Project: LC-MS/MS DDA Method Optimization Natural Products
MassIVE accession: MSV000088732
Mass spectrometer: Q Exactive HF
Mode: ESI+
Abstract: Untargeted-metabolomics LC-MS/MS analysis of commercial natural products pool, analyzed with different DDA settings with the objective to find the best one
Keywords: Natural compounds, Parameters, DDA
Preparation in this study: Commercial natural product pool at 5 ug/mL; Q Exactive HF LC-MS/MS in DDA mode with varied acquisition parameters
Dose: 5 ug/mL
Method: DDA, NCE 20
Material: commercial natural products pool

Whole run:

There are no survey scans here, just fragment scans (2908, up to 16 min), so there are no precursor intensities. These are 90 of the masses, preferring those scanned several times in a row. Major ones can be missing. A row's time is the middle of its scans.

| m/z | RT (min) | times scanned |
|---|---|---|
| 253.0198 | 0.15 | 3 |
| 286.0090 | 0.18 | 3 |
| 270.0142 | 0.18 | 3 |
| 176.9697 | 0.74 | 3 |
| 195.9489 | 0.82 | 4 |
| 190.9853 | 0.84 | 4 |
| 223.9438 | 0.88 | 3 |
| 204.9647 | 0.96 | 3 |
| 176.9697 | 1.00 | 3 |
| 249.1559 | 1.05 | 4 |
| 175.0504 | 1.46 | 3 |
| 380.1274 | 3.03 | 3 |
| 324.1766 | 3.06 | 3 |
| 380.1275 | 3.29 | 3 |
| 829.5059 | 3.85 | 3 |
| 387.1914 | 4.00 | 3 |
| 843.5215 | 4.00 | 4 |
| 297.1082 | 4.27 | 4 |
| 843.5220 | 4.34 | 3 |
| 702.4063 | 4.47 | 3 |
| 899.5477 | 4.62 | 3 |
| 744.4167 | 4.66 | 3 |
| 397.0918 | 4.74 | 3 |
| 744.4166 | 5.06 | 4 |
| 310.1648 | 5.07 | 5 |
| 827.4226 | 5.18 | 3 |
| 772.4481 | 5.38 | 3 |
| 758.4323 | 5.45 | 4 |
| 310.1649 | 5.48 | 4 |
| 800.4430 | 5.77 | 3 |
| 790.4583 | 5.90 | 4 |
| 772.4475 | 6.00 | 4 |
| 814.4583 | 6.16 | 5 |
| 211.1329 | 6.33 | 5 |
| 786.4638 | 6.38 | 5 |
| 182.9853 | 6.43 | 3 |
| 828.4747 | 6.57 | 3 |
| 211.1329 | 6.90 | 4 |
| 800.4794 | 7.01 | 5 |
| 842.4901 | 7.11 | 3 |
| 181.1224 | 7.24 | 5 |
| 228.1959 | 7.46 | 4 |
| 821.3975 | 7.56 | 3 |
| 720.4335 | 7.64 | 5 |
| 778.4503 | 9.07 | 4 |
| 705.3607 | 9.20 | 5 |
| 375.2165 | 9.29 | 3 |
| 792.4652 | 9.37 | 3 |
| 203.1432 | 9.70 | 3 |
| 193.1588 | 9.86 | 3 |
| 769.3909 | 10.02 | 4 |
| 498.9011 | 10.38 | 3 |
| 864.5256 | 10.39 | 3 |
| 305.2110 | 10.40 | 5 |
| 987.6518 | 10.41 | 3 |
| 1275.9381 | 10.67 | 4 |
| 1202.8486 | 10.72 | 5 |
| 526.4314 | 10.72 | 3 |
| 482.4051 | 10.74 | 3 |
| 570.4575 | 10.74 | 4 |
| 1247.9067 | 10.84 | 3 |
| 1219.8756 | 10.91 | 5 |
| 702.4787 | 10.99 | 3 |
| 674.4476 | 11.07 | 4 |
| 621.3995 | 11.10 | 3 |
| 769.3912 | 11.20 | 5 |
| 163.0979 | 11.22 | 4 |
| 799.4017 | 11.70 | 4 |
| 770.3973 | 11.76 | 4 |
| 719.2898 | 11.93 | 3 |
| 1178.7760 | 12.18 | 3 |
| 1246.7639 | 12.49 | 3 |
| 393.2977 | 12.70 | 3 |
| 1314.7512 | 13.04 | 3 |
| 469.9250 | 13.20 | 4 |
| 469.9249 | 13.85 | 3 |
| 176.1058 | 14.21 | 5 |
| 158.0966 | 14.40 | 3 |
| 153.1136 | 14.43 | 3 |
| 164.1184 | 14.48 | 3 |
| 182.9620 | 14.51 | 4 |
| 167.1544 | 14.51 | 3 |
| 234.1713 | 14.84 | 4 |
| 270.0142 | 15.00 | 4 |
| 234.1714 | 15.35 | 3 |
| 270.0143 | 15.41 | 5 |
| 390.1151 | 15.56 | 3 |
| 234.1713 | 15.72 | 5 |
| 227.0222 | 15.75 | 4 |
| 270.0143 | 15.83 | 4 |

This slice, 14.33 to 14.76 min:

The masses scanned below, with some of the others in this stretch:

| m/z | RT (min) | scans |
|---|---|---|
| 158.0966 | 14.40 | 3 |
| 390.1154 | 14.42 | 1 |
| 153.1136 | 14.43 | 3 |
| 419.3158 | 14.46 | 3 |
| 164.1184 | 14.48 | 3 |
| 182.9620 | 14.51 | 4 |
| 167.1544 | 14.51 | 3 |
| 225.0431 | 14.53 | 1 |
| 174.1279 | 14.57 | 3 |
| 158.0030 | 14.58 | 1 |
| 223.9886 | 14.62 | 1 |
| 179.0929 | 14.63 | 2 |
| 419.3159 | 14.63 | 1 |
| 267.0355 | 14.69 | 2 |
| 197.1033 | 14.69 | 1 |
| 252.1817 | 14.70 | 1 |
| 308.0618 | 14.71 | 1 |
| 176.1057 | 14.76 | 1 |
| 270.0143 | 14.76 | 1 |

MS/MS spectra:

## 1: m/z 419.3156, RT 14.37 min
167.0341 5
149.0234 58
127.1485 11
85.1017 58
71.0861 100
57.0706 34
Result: Likely formula C26H42O4 ([M+H]+, ion C26H43O4+). Likely class: Benzene and substituted derivatives.
Peak formulas, by exact mass:
  57.0706 = C4H9+
  71.0861 = C5H11+
  85.1017 = C6H13+
  127.1485 = C9H19+
  149.0234 = C8H5O3+
  167.0341 = C8H7O4+

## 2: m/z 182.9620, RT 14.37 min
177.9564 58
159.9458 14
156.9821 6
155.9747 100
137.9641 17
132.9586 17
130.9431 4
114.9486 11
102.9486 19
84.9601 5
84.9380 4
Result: Likely inorganic or metal-containing ion.

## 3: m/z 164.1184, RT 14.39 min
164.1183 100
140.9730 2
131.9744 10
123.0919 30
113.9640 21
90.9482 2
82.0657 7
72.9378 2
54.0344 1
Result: The ion is C9H14N3+. This scan alone may not settle the call.
Peak formulas, by exact mass:
  54.0344 = C3H4N+
  82.0657 = C5H8N+
  123.0919 = C7H11N2+
  164.1183 = C9H14N3+ precursor

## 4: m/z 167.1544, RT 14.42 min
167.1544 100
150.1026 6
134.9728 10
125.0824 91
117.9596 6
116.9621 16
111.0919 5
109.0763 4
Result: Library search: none. No confident formula.

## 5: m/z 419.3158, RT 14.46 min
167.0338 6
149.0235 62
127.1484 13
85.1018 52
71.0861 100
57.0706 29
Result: Likely formula C26H42O4 ([M+H]+, ion C26H43O4+). Likely class: Benzene and substituted derivatives.
Peak formulas, by exact mass:
  57.0706 = C4H9+
  71.0861 = C5H11+
  85.1018 = C6H13+
  127.1484 = C9H19+
  149.0235 = C8H5O3+
  167.0338 = C8H7O4+

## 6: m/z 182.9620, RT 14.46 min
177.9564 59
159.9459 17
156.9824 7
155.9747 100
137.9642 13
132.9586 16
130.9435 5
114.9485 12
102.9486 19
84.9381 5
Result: Likely inorganic or metal-containing ion.

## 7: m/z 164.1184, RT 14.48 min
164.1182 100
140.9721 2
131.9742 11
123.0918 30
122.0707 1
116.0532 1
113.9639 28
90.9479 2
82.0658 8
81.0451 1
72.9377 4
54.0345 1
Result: The ion is C9H14N3+. This scan alone may not settle the call.

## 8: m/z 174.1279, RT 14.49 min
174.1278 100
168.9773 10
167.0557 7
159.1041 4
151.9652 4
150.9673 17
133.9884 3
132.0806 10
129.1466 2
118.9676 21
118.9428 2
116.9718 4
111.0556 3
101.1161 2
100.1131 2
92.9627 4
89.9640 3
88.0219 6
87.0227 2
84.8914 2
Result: Ion formula probably C12H16N+. This scan alone may not settle the call.

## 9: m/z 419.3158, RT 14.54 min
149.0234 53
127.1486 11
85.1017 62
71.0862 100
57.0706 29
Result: Likely formula C26H42O4 ([M+H]+, ion C26H43O4+). Likely class: Benzene and substituted derivatives.
Peak formulas, by exact mass:
  57.0706 = C4H9+
  71.0862 = C5H11+
  85.1017 = C6H13+
  127.1486 = C9H19+
  149.0234 = C8H5O3+

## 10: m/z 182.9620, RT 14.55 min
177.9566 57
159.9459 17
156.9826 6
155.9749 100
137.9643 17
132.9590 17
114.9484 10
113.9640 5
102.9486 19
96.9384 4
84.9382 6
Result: Likely inorganic or metal-containing ion.

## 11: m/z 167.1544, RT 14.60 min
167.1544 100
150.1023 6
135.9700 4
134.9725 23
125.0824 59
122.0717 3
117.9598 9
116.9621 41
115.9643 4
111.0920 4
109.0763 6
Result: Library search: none. No confident formula. By mass alone: 111.0920 C6H11N2+, 109.0763 C6H9N2+.

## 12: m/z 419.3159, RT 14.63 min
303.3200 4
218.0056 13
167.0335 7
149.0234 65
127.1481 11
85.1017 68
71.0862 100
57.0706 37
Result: Likely formula C26H42O4 ([M+H]+, ion C26H43O4+). Likely class: Benzene and substituted derivatives.
Peak formulas, by exact mass:
  57.0706 = C4H9+
  71.0862 = C5H11+
  85.1017 = C6H13+
  127.1481 = C9H19+
  149.0234 = C8H5O3+
  167.0335 = C8H7O4+

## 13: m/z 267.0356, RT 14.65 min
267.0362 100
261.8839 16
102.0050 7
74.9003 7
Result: Likely metal adduct ion. This scan alone may not settle the call.

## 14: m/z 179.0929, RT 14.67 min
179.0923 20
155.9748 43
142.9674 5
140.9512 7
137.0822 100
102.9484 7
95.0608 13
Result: Likely formula C8H10N4O ([M+H]+, ion C8H11N4O+). This scan alone may not settle the call.
Peak formulas, by exact mass:
  95.0608 = C5H7N2+
  137.0822 = C6H9N4+
  179.0923 = C8H11N4O+ precursor

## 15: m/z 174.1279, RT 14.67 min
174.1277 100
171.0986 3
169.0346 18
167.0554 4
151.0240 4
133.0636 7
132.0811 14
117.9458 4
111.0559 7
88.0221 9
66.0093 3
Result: Likely formula C12H15N ([M+H]+, ion C12H16N+).

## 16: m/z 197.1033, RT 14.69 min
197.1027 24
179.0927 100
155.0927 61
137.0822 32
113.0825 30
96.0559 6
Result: Likely formula C8H12N4O2 ([M+H]+, ion C8H13N4O2+).
Peak formulas, by exact mass:
  96.0559 = C4H6N3+
  113.0825 = C4H9N4+
  137.0822 = C6H9N4+
  155.0927 = C6H11N4O+
  179.0927 = C8H11N4O+
  197.1027 = C8H13N4O2+ precursor

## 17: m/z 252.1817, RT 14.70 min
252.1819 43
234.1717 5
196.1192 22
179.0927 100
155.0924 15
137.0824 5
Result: Likely formula C12H21N5O ([M+H]+, ion C12H22N5O+).
Peak formulas, by exact mass:
  137.0824 = C6H9N4+
  155.0924 = C6H11N4O+
  179.0927 = C8H11N4O+
  196.1192 = C8H14N5O+
  234.1717 = C12H20N5+
  252.1819 = C12H22N5O+ precursor

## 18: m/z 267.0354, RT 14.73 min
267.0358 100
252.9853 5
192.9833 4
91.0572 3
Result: Likely inorganic or metal-containing ion. This scan alone may not settle the call.

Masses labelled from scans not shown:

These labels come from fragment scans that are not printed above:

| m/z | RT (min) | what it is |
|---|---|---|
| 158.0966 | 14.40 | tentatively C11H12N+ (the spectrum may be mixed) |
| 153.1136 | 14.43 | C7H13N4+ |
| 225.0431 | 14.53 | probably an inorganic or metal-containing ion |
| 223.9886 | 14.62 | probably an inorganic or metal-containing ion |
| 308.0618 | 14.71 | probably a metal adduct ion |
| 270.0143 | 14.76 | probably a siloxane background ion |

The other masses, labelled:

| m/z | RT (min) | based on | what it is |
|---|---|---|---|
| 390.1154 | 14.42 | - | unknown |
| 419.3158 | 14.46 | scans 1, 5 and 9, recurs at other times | probably C26H42O4 [M+H]+ (perhaps background, or a peak's tail) |
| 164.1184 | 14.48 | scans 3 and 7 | probably C9H14N3+ |
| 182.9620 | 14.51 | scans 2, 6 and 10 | probably an inorganic or metal-containing ion |
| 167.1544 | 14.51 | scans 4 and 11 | unknown |
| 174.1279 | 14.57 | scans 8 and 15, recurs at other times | probably C12H15N [M+H]+ (perhaps background, or a peak's tail) |
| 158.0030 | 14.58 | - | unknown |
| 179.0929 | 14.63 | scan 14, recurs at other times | probably C8H10N4O [M+H]+ (perhaps background, or a peak's tail) |
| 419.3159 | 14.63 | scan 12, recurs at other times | probably C26H42O4 [M+H]+ (perhaps background, or a peak's tail) |
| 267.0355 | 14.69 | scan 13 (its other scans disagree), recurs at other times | probably a metal adduct ion (perhaps background, or a peak's tail) |
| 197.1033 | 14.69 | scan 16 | probably C8H12N4O2 [M+H]+ |
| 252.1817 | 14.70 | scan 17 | probably C12H21N5O [M+H]+ |
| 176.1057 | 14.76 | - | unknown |